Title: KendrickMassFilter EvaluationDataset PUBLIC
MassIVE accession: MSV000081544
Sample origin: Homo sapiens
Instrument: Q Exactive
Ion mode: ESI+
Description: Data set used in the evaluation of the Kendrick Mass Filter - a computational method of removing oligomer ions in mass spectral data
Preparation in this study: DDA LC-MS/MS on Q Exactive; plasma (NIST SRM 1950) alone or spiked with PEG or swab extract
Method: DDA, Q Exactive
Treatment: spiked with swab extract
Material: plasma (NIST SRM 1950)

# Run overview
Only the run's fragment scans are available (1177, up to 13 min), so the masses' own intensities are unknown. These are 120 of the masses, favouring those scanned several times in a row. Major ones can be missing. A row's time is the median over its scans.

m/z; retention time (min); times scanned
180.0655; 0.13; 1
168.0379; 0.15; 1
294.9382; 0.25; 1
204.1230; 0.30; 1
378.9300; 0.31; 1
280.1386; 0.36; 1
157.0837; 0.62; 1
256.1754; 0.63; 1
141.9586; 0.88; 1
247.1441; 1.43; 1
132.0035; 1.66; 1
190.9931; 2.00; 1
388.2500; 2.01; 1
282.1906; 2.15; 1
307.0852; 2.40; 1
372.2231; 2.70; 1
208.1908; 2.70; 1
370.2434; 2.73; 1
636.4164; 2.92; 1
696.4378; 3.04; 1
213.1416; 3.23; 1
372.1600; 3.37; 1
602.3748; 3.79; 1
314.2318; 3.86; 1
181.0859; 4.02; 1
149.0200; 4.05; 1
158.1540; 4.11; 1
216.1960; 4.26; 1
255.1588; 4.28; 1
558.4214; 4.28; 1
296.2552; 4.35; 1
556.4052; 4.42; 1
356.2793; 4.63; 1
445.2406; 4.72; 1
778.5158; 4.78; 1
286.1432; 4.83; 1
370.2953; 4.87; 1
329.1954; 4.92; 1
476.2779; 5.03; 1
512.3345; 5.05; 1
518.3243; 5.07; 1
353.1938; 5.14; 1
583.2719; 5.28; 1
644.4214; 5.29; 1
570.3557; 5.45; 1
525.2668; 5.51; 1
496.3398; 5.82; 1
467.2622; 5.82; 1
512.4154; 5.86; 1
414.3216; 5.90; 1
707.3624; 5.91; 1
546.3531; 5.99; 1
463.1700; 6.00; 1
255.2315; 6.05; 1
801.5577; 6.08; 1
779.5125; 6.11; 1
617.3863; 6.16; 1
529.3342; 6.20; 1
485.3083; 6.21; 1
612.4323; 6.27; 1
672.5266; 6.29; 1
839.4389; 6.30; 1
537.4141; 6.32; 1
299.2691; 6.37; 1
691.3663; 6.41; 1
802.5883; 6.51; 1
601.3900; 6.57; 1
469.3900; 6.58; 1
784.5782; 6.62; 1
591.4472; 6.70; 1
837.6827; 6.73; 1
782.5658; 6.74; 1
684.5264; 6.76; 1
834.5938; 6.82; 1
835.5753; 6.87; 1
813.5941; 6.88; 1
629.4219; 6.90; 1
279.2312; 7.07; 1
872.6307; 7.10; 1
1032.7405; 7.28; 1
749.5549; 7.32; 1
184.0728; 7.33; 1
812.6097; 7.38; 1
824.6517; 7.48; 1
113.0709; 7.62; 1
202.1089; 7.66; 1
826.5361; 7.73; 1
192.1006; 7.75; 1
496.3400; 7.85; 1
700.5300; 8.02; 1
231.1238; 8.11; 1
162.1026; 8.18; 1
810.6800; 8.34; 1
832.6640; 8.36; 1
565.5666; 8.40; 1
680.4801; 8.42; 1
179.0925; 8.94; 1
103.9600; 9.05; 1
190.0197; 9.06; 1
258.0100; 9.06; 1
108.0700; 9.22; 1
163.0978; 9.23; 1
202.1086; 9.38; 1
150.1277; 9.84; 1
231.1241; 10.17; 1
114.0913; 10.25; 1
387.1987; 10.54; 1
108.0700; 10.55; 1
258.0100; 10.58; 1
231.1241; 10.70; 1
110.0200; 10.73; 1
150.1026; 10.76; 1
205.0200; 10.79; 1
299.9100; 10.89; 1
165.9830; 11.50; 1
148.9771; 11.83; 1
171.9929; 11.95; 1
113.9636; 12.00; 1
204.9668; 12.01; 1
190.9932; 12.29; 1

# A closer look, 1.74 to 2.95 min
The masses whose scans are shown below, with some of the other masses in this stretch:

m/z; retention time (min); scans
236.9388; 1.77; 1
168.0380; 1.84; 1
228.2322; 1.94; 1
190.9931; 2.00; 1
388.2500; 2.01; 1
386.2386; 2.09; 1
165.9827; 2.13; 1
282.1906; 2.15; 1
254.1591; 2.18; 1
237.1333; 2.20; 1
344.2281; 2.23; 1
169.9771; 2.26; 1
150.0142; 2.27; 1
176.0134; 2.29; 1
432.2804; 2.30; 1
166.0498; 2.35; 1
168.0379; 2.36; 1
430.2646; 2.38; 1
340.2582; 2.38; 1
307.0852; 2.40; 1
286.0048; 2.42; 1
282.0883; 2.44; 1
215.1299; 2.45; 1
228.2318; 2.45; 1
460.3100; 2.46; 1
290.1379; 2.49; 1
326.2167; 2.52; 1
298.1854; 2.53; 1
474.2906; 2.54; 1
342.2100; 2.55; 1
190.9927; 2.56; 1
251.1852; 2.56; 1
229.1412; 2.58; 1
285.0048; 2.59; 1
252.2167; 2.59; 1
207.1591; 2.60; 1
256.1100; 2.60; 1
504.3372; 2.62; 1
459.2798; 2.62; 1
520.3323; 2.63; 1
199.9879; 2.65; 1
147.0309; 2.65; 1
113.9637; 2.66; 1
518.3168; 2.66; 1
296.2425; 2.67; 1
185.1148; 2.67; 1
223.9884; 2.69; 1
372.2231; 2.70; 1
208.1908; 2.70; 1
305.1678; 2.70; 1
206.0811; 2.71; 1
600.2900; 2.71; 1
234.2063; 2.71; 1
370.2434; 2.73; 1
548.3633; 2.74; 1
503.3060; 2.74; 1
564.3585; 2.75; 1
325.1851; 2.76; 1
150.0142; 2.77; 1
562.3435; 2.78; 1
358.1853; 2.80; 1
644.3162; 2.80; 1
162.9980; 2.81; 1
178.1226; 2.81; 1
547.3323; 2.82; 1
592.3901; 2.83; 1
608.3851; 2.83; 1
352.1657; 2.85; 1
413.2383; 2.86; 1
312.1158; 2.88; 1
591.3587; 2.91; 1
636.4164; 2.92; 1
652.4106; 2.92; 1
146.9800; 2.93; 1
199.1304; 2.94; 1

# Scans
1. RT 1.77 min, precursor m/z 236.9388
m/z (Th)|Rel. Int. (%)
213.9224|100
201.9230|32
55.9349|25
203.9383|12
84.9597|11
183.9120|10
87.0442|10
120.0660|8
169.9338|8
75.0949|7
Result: Likely inorganic or metal-containing ion. Confidence 0.80.

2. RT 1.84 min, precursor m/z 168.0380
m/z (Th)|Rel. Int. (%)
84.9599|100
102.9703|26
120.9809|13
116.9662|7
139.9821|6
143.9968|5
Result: Likely inorganic or metal-containing ion. Confidence 0.80.

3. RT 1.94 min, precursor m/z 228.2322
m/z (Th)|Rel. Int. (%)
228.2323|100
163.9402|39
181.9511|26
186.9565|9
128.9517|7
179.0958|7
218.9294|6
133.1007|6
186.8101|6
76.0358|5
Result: Likely inorganic or metal-containing ion. Confidence 0.80.

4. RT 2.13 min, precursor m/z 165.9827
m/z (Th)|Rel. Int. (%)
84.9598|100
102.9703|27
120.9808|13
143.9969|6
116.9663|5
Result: Likely inorganic or metal-containing ion. Confidence 0.80.

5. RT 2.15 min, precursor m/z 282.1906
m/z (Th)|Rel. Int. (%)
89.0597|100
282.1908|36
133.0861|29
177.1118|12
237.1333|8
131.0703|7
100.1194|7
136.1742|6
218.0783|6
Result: [M+NH4]+ of C12H24O6, probably 18-Crown-6, C1COCCOCCOCCOCCOCCO1. Confidence 0.78. Likely class: Organooxygen compounds.
Chance of each structure for C12H24O6 [M+NH4]+: 18-Crown-6, C1COCCOCCOCCOCCOCCO1, p=78%; something else, p=22%
Peaks: 282.1908: precursor; 237.1333: C10H21O6+; 177.1118: C8H17O4+; 133.0861: C6H13O3+; 131.0703: C6H11O3+; 89.0597: C4H9O2+

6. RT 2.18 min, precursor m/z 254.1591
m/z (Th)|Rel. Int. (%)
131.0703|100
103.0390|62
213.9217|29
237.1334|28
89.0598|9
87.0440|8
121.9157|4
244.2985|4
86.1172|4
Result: [M+NH4]+ of C10H20O6; best candidate, uncertain: ethyl 2-[2-[2-(2-hydroxyethoxy)ethoxy]ethoxy]acetate, CCOC(=O)COCCOCCOCCO. Confidence 0.60. Likely class: Carboxylic acids and derivatives.
Chance of each structure for C10H20O6 [M+NH4]+: ethyl 2-[2-[2-(2-hydroxyethoxy)ethoxy]ethoxy]acetate, CCOC(=O)COCCOCCOCCO, p=60%; something else, p=40%
Peaks: 237.1334: C10H21O6+; 131.0703: C6H11O3+; 103.0390: C4H7O3+; 89.0598: C4H9O2+; 87.0440: C4H7O2+

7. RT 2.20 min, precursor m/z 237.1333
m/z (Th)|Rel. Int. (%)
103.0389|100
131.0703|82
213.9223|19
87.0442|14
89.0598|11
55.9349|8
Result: Elutes with scan 6, and together they fit one molecule, C10H20O6, as [M+NH4]+ there and [M+H]+ here. [M+H]+ of C10H20O6, probably ethyl 2-[2-[2-(2-hydroxyethoxy)ethoxy]ethoxy]acetate, CCOC(=O)COCCOCCOCCO. Confidence 0.74. Likely class: Carboxylic acids and derivatives.
Chance of each structure for C10H20O6 [M+H]+: ethyl 2-[2-[2-(2-hydroxyethoxy)ethoxy]ethoxy]acetate, CCOC(=O)COCCOCCOCCO, p=74%; something else, p=26%
Peaks: 131.0703: C6H11O3+; 103.0389: C4H7O3+; 89.0598: C4H9O2+; 87.0442: C4H7O2+

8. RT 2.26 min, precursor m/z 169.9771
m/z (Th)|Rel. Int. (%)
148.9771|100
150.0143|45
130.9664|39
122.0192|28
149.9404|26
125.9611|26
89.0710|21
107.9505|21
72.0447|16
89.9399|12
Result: Likely inorganic or metal-containing ion. Confidence 0.80.

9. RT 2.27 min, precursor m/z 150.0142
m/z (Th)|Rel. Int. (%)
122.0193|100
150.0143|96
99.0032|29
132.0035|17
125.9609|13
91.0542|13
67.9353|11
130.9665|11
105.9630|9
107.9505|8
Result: Neutral losses: H2O to 132.0035, CO to 122.0193.

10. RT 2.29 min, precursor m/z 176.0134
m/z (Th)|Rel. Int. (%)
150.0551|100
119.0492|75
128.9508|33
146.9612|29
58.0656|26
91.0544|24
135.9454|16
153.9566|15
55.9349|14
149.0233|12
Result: No annotation.

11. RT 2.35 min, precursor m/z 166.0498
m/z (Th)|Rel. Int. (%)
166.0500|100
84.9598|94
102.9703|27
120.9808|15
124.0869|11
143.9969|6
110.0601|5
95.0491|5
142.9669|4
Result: Reads as calcium adduct ion (CaC2H12N3O3+). Confidence 0.59.

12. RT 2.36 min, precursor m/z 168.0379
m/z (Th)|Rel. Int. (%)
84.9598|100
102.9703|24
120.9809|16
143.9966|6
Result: Likely inorganic or metal-containing ion. Confidence 0.80.

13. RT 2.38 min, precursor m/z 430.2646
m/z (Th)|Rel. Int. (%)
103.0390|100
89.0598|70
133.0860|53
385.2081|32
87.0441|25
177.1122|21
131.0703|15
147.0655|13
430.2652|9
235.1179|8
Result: [M+NH4]+ of C18H36O10; best candidate, uncertain: CCOC(=O)COCCOCCOCCOCCOCCOCCOCCO. Confidence 0.69. Likely class: Carboxylic acids and derivatives.
Chance of each structure for C18H36O10 [M+NH4]+: CCOC(=O)COCCOCCOCCOCCOCCOCCOCCO, p=69%; COC(=O)CCOCCOCCOCCOCCOCCOCCOCCO, p=5%; something else, p=26%
Peaks: 430.2652: precursor; 385.2081: C16H33O10+; 235.1179: C10H19O6+; 177.1122: C8H17O4+; 147.0655: C6H11O4+; 133.0860: C6H13O3+; 131.0703: C6H11O3+; 103.0390: C4H7O3+; 89.0598: C4H9O2+; 87.0441: C4H7O2+

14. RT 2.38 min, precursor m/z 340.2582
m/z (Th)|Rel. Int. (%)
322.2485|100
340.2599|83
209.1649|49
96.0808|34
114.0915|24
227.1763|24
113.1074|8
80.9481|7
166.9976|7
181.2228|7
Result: [M+H]+ of C18H33N3O3, probably O=C1CCCCCNC(=O)CCCCCNC(=O)CCCCCN1. Confidence 0.73. Likely class: Lactams.
Chance of each structure for C18H33N3O3 [M+H]+: O=C1CCCCCNC(=O)CCCCCNC(=O)CCCCCN1, p=73%; something else, p=27%
Peaks: 340.2599: precursor; 322.2485: C18H32N3O2+; 227.1763: C12H23N2O2+; 209.1649: C12H21N2O+; 114.0915: C6H12NO+; 113.1074: C6H13N2+; 96.0808: C6H10N+

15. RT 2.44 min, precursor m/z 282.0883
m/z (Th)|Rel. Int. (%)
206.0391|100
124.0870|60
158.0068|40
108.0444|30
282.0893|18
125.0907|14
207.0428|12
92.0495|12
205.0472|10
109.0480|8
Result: Low-mass fragments fit 124.0870 C6H10N3+, 108.0444 C6H6NO+, 92.0495 C6H6N+.

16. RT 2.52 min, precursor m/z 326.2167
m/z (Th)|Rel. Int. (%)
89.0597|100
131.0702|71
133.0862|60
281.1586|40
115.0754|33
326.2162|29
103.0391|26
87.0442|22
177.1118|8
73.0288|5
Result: C14H32NO7+; most likely C14H28O7 as [M+NH4]+. No structure assigned. Confidence 0.88.
Chance of each structure: 21-Crown-7, C1COCCOCCOCCOCCOCCOCCO1 as [M+NH4]+, p=45%; C=COCCOCCOCCOCCOCCOCCO as [M+NH4]+, p=12%; 2-methyl-1,3,6,9,12,15,18-heptaoxacycloicosane, CC1OCCOCCOCCOCCOCCOCCO1 as [M+NH4]+, p=7%; NCCOCCOCCOCCOCCOCCOCCO as [M+H]+, p=3%; something else, p=33%
Peaks: 326.2162: precursor; 281.1586: C12H25O7+; 177.1118: C8H17O4+; 133.0862: C6H13O3+; 131.0702: C6H11O3+; 115.0754: C6H11O2+; 103.0391: C4H7O3+; 89.0597: C4H9O2+; 87.0442: C4H7O2+; 73.0288: C3H5O2+

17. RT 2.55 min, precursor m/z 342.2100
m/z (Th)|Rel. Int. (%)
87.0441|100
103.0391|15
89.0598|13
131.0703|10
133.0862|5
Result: Ranked ion formulas (unconfirmed): C18H32NO3S+ 0.73. Top candidate: [M+H]+ of C18H31NO3S. Assuming C18H32NO3S+: fragment formulas: 131.0703 C6H11O3+, 103.0391 C4H7O3+, 87.0441 C4H7O2+.

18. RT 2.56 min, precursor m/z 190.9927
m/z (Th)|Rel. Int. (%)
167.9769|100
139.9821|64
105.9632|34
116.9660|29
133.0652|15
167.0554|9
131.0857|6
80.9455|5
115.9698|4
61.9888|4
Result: Likely inorganic or metal-containing ion. Confidence 0.80.

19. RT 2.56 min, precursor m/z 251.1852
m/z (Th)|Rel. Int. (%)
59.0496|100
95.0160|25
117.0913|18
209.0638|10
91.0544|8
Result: [M+H]+ of C12H26O5; best candidate, uncertain: Tetrapropylene glycol, CC(O)COC(C)COC(C)COC(C)CO. Confidence 0.66. Likely class: Organooxygen compounds.
Chance of each structure for C12H26O5 [M+H]+: Tetrapropylene glycol, CC(O)COC(C)COC(C)COC(C)CO, p=66%; CC(O)COC(C)COCC(C)OCC(C)O, p=5%; something else, p=29%
Peaks: 117.0913: C6H13O2+; 91.0544: C7H7+; 59.0496: C3H7O+

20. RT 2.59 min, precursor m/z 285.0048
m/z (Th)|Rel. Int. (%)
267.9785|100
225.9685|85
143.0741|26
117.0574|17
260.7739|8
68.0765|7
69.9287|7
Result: Neutral losses: NH3 to 267.9785.

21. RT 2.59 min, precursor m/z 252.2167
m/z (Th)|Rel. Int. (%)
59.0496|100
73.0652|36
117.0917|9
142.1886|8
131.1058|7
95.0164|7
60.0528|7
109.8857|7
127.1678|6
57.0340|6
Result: C12H30NO4+; most likely C12H26O4 as [M+NH4]+. No structure assigned. Confidence 0.90. Likely class: Organooxygen compounds.
Peaks: 131.1058: C7H15O2+; 117.0917: C6H13O2+; 73.0652: C4H9O+; 59.0496: C3H7O+; 57.0340: C3H5O+

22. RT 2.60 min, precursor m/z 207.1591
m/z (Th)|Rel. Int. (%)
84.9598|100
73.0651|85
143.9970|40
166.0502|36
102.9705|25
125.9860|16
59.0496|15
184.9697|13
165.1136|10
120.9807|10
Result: C10H23O4+; most likely C10H22O4 as [M+H]+. No structure assigned. Some main peaks are unassigned, so the spectrum may be mixed.

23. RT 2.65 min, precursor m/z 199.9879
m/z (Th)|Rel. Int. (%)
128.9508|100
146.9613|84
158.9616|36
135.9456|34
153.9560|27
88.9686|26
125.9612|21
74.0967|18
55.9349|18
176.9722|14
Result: Likely inorganic or metal-containing ion. Confidence 0.80.

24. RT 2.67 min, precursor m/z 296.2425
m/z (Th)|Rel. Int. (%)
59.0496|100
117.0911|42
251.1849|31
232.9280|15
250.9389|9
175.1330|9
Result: C14H34NO5+; most likely C14H30O5 as [M+NH4]+. No structure assigned. Confidence 0.74.
Chance of each structure for C14H30O5 [M+NH4]+: CCOCC(C)OCC(C)OCC(C)OCC(C)O, p=39%; 2-[2-[2-(2-ethoxypropoxy)propoxy]propoxy]propan-1-ol, CCOC(C)COC(C)COC(C)COC(C)CO, p=23%; something else, p=38%
Peaks: 251.1849: C12H27O5+; 117.0911: C6H13O2+; 59.0496: C3H7O+

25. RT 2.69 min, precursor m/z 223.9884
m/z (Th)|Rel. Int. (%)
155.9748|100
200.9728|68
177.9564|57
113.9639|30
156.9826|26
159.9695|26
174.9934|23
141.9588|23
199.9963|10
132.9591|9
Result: Likely inorganic or metal-containing ion. Confidence 0.80.

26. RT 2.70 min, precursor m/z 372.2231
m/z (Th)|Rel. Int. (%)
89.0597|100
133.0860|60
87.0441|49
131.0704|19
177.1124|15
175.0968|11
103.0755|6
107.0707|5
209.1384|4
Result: C15H34NO9+; most likely C15H30O9 as [M+NH4]+. No structure assigned. Confidence 0.84.
Chance of each structure for C15H30O9 [M+NH4]+: O=C(O)CCOCCOCCOCCOCCOCCOCCO, p=12%; CC(=O)OCCOCCOCCOCCOCCOCCOCO (in silico), p=5%; CC(=O)OCOCCOCCOCCOCCOCCOCCO (in silico), p=4%; something else, p=79%
Peaks: 209.1384: C9H21O5+; 177.1124: C8H17O4+; 175.0968: C8H15O4+; 133.0860: C6H13O3+; 131.0704: C6H11O3+; 107.0707: C4H11O3+; 103.0755: C5H11O2+; 89.0597: C4H9O2+; 87.0441: C4H7O2+

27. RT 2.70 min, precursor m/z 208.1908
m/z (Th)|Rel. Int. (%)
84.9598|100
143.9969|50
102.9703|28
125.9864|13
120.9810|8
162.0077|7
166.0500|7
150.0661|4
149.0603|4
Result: Ion formula probably C10H26NO3+. The call may need more than this one scan. Some main peaks are unassigned, so the spectrum may be mixed.

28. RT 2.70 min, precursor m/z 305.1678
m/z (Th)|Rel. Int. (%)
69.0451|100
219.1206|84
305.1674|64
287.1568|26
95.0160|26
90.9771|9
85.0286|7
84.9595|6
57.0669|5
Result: Neutral losses: H2O to 287.1568. Ranked ion formulas (unconfirmed): C17H25N2OS+ 0.65. Top candidate: [M+H]+ of C17H24N2OS. Assuming C17H25N2OS+: fragment formulas: 287.1568 C17H23N2S+, 219.1206 C14H19S+, 69.0451 C3H5N2+.

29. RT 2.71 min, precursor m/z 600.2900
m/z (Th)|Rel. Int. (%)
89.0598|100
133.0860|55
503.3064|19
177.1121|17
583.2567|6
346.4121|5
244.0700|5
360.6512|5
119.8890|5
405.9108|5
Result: [M+NH4]+ of C22H46O15S; best candidate, uncertain: O=S(=O)(O)OCCOCCOCCOCCOCCOCCOCCOCCOCCOCCOCCO. Confidence 0.64.
Chance of each structure for C22H46O15S [M+NH4]+: O=S(=O)(O)OCCOCCOCCOCCOCCOCCOCCOCCOCCOCCOCCO, p=64%; something else, p=36%
Peaks: 503.3064: C22H47O12+; 177.1121: C8H17O4+; 133.0860: C6H13O3+; 89.0598: C4H9O2+

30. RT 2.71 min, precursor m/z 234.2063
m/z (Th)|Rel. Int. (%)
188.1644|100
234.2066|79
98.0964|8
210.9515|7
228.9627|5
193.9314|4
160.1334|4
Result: [M+H]+ of C12H27NO3; best candidate, uncertain: 2-ethoxy-N,N-bis(2-ethoxyethyl)ethanamine, CCOCCN(CCOCC)CCOCC. Confidence 0.54.
Chance of each structure for C12H27NO3 [M+H]+: 2-ethoxy-N,N-bis(2-ethoxyethyl)ethanamine, CCOCCN(CCOCC)CCOCC, p=54%; something else, p=46%
Peaks: 234.2066: precursor; 188.1644: C10H22NO2+; 160.1334: C8H18NO2+; 98.0964: C6H12N+

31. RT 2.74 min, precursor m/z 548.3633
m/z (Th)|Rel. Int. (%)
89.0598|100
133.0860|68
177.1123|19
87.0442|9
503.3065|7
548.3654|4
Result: C24H54NO12+; most likely C24H50O12 as [M+NH4]+. No structure assigned. Confidence 0.95. Likely class: Organooxygen compounds.
Chance of each structure for C24H50O12 [M+NH4]+: CCOCCOCCOCCOCCOCCOCCOCCOCCOCCOCCOCCO (in silico), p=13%; something else, p=87%
Peaks: 548.3654: precursor; 503.3065: C22H47O12+; 177.1123: C8H17O4+; 133.0860: C6H13O3+; 89.0598: C4H9O2+; 87.0442: C4H7O2+

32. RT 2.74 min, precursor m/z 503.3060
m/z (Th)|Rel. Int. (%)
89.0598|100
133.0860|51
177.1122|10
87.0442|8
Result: Putatively undecaethylene glycol (C22H46O12, [M+H]+): OCCOCCOCCOCCOCCOCCOCCOCCOCCOCCOCCO. Class: Organic oxygen compounds > Organooxygen compounds.
Peaks: 177.1122: C8H17O4+ (piece *CCOCCOCCOCCO); 133.0860: C6H13O3+ (piece *CCOCCOCCO); 89.0598: C4H9O2+ (piece *CCOCCO); 87.0442: C4H7O2+

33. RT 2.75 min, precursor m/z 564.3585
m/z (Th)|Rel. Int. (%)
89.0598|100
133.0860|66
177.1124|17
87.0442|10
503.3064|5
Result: [M+NH4]+ of dodecaethylene glycol (C24H50O13); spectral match. OCCOCCOCCOCCOCCOCCOCCOCCOCCOCCOCCOCCO. Belongs to Organic oxygen compounds > Organooxygen compounds.
Peaks: 503.3064: C22H47O12+ (piece *OCCOCCOCCOCCOCCOCCOCCOCCOCCOCCOCCO); 177.1124: C8H17O4+ (piece *CCOCCOCCOCCO); 133.0860: C6H13O3+ (piece *CCOCCOCCO); 89.0598: C4H9O2+ (piece *CCOCCO); 87.0442: C4H7O2+

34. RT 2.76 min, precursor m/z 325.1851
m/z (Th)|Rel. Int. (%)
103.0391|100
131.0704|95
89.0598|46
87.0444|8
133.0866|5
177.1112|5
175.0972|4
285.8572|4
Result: [M+H]+ of C14H28O8; best candidate, uncertain: CCOC(=O)COCCOCCOCCOCCOCCO. Confidence 0.52.
Chance of each structure for C14H28O8 [M+H]+: CCOC(=O)COCCOCCOCCOCCOCCO, p=52%; formylmethyl hexaethylene glycol, O=CCOCCOCCOCCOCCOCCOCCO, p=3%; something else, p=45%
Peaks: 175.0972: C8H15O4+; 133.0866: C6H13O3+; 131.0704: C6H11O3+; 103.0391: C4H7O3+; 89.0598: C4H9O2+; 87.0444: C4H7O2+

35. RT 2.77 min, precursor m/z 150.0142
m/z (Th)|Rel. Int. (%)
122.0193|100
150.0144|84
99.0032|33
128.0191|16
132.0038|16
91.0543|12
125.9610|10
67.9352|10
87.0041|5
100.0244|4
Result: Neutral losses: H2O to 132.0038, CO to 122.0193.

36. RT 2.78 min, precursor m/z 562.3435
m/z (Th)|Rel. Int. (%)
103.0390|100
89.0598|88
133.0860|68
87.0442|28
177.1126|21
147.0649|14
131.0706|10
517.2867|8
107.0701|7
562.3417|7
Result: C24H52NO13+; most likely C24H48O13 as [M+NH4]+. No structure assigned. Confidence 0.99. Likely class: Carboxylic acids and derivatives.
Chance of each structure for C24H48O13 [M+NH4]+: CCOC(=O)COCCOCCOCCOCCOCCOCCOCCOCCOCCOCCO (in silico), p=19%; COC(=O)CCOCCOCCOCCOCCOCCOCCOCCOCCOCCOCCO, p=3%; something else, p=78%
Peaks: 562.3417: precursor; 517.2867: C22H45O13+; 177.1126: C8H17O4+; 147.0649: C6H11O4+; 133.0860: C6H13O3+; 131.0706: C6H11O3+; 107.0701: C4H11O3+; 103.0390: C4H7O3+; 89.0598: C4H9O2+; 87.0442: C4H7O2+

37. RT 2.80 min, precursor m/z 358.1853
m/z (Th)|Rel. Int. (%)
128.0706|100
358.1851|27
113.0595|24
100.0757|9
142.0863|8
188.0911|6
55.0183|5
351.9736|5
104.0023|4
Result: Ion formula C17H28NO7+; adduct and structure open. Confidence 0.94. Likely class: Carboxylic acids and derivatives.
Peaks: 358.1851: precursor; 188.0911: C8H14NO4+; 142.0863: C7H12NO2+; 128.0706: C6H10NO2+; 113.0595: C6H9O2+; 100.0757: C5H10NO+; 55.0183: C3H3O+

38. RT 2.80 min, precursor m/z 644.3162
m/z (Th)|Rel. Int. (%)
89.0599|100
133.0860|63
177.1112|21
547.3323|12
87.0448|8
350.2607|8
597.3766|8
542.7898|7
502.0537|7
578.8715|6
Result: [M+NH4]+ of C24H50O16S; best candidate, uncertain: O=S(=O)(O)OCCOCCOCCOCCOCCOCCOCCOCCOCCOCCOCCOCCO. Confidence 0.62.
Chance of each structure for C24H50O16S [M+NH4]+: O=S(=O)(O)OCCOCCOCCOCCOCCOCCOCCOCCOCCOCCOCCOCCO, p=62%; something else, p=38%
Peaks: 547.3323: C24H51O13+; 133.0860: C6H13O3+; 89.0599: C4H9O2+; 87.0448: C4H7O2+

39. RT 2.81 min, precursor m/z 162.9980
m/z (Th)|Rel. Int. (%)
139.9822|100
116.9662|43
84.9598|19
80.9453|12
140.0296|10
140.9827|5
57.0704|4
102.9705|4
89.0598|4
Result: Likely inorganic or metal-containing ion. Confidence 0.80.

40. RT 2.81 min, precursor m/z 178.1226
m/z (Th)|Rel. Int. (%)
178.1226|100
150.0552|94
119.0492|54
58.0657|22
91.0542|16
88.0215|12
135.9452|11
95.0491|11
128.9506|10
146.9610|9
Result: C11H16NO+; most likely C11H15NO as [M+H]+. No structure assigned.

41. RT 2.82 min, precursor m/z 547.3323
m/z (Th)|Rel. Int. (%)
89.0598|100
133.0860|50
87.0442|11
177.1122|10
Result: Appears at about the same time as scan 33, and together they fit one molecule, C24H50O13, as [M+NH4]+ there and [M+H]+ here. [M+H]+ of C24H50O13, probably dodecaethylene glycol, OCCOCCOCCOCCOCCOCCOCCOCCOCCOCCOCCOCCO. Confidence 0.84. Likely class: Organooxygen compounds.
Chance of each structure for C24H50O13 [M+H]+: dodecaethylene glycol, OCCOCCOCCOCCOCCOCCOCCOCCOCCOCCOCCOCCO, p=84%; something else, p=16%
Peaks: 177.1122: C8H17O4+ (piece *CCOCCOCCOCCO); 133.0860: C6H13O3+ (piece *CCOCCOCCO); 89.0598: C4H9O2+ (piece *CCOCCO); 87.0442: C4H7O2+

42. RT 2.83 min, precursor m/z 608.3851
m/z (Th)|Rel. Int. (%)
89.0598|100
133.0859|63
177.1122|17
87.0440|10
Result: Level 3: C26H54O14 | [M+NH4]+ | HO-PEG13-OH or isomer | OCCOCCOCCOCCOCCOCCOCCOCCOCCOCCOCCOCCOCCO.
Peaks: 177.1122: C8H17O4+; 133.0859: C6H13O3+; 89.0598: C4H9O2+; 87.0440: C4H7O2+

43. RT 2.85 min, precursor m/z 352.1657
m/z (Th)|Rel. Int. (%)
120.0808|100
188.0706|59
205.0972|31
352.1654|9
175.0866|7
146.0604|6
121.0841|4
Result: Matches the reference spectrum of H-phe-trp-oh. Formula C20H21N3O3, ion [M+H]+, structure c12ccccc1[nH]cc2CC(NC(=O)C(N)Cc1ccccc1)C(=O)O. Belongs to Organic acids and derivatives > Carboxylic acids and derivatives.
Peaks: 352.1654: precursor; 205.0972: C11H13N2O2+ (piece *NC(Cc1c[nH]c2ccccc12)C(=O)O); 188.0706: C11H10NO2+ (piece *C(Cc1c[nH]c2ccccc12)C(=O)O); 175.0866: C10H11N2O+; 146.0604: C9H8NO+; 120.0808: C8H10N+ phenylalanine immonium

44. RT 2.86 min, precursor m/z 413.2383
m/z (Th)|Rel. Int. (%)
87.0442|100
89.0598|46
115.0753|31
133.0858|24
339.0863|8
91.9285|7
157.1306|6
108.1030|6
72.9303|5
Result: C18H37O10+; most likely C18H36O10 as [M+H]+. No structure assigned. Confidence 0.94.
Chance of each structure for C18H36O10 [M+H]+: CC(=O)OCCOCCOCCOCCOCCOCCOCCOCCO (in silico), p=15%; OCCOCCOCCOC=COCCOCCOCCOCCOCCO, p=8%; COC(=O)CCOCCOCCOCCOCCOCCOCCOCCO, p=7%; something else, p=70%
Peaks: 133.0858: C6H13O3+; 115.0753: C6H11O2+; 89.0598: C4H9O2+; 87.0442: C4H7O2+

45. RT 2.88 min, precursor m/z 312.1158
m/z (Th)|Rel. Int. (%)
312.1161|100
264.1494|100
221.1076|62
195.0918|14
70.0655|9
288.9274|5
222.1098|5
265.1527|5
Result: [M+H]+ of C17H17N3OS, probably 6-piperazin-1-ylbenzo[b][1,4]benzothiazepine 11-oxide, O=S1c2ccccc2N=C(N2CCNCC2)c2ccccc21. Confidence 0.76. Likely class: Benzothiazepines.
Chance of each structure for C17H17N3OS [M+H]+: 6-piperazin-1-ylbenzo[b][1,4]benzothiazepine 11-oxide, O=S1c2ccccc2N=C(N2CCNCC2)c2ccccc21, p=76%; something else, p=24%
Peaks: 312.1161: precursor; 264.1494: C17H18N3+; 221.1076: C15H13N2+; 195.0918: C13H11N2+; 70.0655: C4H8N+

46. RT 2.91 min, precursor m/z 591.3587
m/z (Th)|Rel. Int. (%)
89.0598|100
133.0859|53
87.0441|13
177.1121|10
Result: Appears at about the same time as scan 42, and the two masses fit one molecule, C26H54O14, as [M+NH4]+ there and [M+H]+ here. [M+H]+ of HO-PEG13-OH (C26H54O14); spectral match. OCCOCCOCCOCCOCCOCCOCCOCCOCCOCCOCCOCCOCCO.
Peaks: 177.1121: C8H17O4+ (piece *CCOCCOCCOCCO); 133.0859: C6H13O3+ (piece *CCOCCOCCO); 89.0598: C4H9O2+ (piece *CCOCCO); 87.0441: C4H7O2+

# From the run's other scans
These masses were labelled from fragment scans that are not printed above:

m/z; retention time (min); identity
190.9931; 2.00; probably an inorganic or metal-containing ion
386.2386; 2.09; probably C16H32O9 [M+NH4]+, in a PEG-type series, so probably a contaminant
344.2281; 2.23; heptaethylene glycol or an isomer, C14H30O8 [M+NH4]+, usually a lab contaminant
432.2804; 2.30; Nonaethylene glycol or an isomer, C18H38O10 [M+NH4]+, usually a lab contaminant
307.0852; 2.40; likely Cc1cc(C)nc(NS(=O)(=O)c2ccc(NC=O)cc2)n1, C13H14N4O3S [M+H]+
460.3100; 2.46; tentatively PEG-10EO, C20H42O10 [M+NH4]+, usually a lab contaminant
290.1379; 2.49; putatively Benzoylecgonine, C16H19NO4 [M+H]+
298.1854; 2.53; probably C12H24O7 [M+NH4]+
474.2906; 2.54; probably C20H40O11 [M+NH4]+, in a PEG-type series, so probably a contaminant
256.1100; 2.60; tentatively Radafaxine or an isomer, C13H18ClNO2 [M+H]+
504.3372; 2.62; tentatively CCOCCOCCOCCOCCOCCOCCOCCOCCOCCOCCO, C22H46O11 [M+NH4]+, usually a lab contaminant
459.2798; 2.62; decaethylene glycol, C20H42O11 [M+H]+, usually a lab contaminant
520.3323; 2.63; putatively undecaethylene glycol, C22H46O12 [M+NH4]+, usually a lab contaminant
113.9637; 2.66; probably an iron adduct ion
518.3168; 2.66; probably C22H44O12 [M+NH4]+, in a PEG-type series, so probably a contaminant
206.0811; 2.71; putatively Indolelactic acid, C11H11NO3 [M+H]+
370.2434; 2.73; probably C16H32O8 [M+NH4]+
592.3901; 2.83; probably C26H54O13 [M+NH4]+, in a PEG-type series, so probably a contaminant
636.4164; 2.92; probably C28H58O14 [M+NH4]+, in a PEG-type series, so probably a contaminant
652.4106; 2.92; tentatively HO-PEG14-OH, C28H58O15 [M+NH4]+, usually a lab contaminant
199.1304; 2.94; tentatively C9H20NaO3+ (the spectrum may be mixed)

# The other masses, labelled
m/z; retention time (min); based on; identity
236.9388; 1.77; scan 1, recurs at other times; probably an inorganic or metal-containing ion (perhaps background, or a peak's tail)
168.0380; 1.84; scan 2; probably an inorganic or metal-containing ion
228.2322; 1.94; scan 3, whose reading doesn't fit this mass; unlabelled
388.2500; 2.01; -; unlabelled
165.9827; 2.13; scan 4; probably an inorganic or metal-containing ion
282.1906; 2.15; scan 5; likely 18-Crown-6, C12H24O6 [M+NH4]+, usually a lab contaminant
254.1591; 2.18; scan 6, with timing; probably [M+NH4]+ of the molecule that gives 237.1333 (C10H20O6), usually a lab contaminant
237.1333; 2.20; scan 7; likely ethyl 2-[2-[2-(2-hydroxyethoxy)ethoxy]ethoxy]acetate, C10H20O6 [M+H]+, usually a lab contaminant
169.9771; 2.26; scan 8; probably an inorganic or metal-containing ion
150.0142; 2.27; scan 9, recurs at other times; unlabelled (perhaps background, or a peak's tail)
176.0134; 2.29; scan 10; unlabelled
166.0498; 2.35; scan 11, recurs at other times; probably a calcium adduct ion (perhaps background, or a peak's tail)
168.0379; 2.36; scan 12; probably an inorganic or metal-containing ion
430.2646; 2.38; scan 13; tentatively CCOC(=O)COCCOCCOCCOCCOCCOCCOCCO, C18H36O10 [M+NH4]+, usually a lab contaminant
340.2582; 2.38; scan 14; likely O=C1CCCCCNC(=O)CCCCCNC(=O)CCCCCN1, C18H33N3O3 [M+H]+, usually a lab contaminant
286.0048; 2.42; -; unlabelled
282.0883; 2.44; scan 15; unlabelled
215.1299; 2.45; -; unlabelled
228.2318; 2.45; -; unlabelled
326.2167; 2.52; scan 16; probably C14H28O7 [M+NH4]+
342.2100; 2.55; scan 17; unlabelled
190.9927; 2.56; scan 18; probably an inorganic or metal-containing ion
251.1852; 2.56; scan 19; tentatively Tetrapropylene glycol, C12H26O5 [M+H]+, usually a lab contaminant
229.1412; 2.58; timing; probably [M+Na]+ of the molecule that gives 207.1591 (C10H22O4)
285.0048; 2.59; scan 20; unlabelled
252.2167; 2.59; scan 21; probably C12H26O4 [M+NH4]+
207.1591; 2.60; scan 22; probably C10H22O4 [M+H]+ (the spectrum may be mixed)
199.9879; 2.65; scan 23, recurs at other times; probably an inorganic or metal-containing ion (perhaps background, or a peak's tail)
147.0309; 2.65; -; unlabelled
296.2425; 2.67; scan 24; probably C14H30O5 [M+NH4]+
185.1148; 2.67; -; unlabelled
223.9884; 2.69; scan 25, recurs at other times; probably an inorganic or metal-containing ion (perhaps background, or a peak's tail)
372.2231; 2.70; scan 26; probably C15H30O9 [M+NH4]+
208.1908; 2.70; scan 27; tentatively C10H26NO3+ (the spectrum may be mixed)
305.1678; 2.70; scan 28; unlabelled
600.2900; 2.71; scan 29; tentatively O=S(=O)(O)OCCOCCOCCOCCOCCOCCOCCOCCOCCOCCOCCO, C22H46O15S [M+NH4]+, usually a lab contaminant
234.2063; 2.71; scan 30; tentatively 2-ethoxy-N,N-bis(2-ethoxyethyl)ethanamine, C12H27NO3 [M+H]+, usually a lab contaminant
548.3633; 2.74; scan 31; probably C24H50O12 [M+NH4]+, in a PEG-type series, so probably a contaminant
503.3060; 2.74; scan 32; putatively undecaethylene glycol, C22H46O12 [M+H]+, usually a lab contaminant
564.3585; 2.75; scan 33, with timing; probably [M+NH4]+ of the molecule that gives 547.3323 (likely dodecaethylene glycol), usually a lab contaminant
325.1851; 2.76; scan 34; tentatively CCOC(=O)COCCOCCOCCOCCOCCO, C14H28O8 [M+H]+, usually a lab contaminant
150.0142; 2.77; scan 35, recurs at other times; unlabelled (perhaps background, or a peak's tail)
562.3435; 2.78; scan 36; probably C24H48O13 [M+NH4]+, in a PEG-type series, so probably a contaminant
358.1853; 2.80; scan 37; C17H28NO7+
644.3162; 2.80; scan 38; tentatively O=S(=O)(O)OCCOCCOCCOCCOCCOCCOCCOCCOCCOCCOCCOCCO, C24H50O16S [M+NH4]+, usually a lab contaminant
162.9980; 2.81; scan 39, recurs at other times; probably an inorganic or metal-containing ion (perhaps background, or a peak's tail)
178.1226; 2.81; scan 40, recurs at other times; probably C11H15NO [M+H]+ (perhaps background, or a peak's tail)
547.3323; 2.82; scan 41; likely dodecaethylene glycol, C24H50O13 [M+H]+, usually a lab contaminant
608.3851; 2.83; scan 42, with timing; probably [M+NH4]+ of the molecule that gives 591.3587 (putatively HO-PEG13-OH), usually a lab contaminant
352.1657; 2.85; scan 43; putatively H-phe-trp-oh, C20H21N3O3 [M+H]+
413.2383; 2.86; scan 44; probably C18H36O10 [M+H]+
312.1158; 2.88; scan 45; likely 6-piperazin-1-ylbenzo[b][1,4]benzothiazepine 11-oxide, C17H17N3OS [M+H]+
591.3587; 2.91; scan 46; putatively HO-PEG13-OH, C26H54O14 [M+H]+, usually a lab contaminant
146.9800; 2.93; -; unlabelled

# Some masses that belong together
- At 2.20 min, 2 masses probably come from one molecule, likely ethyl 2-[2-[2-(2-hydroxyethoxy)ethoxy]ethoxy]acetate (C10H20O6), usually a lab contaminant: 237.1333 [M+H]+ and 254.1591 [M+NH4]+.
- At 2.60 min, 2 masses probably come from one molecule, C10H22O4: 207.1591 [M+H]+ and 229.1412 [M+Na]+.
- At 2.82 min, 2 masses probably come from one molecule, likely dodecaethylene glycol (C24H50O13), usually a lab contaminant: 547.3323 [M+H]+ and 564.3585 [M+NH4]+.
- At 2.91 min, 2 masses probably come from one molecule, putatively HO-PEG13-OH (C26H54O14), usually a lab contaminant: 591.3587 [M+H]+ and 608.3851 [M+NH4]+.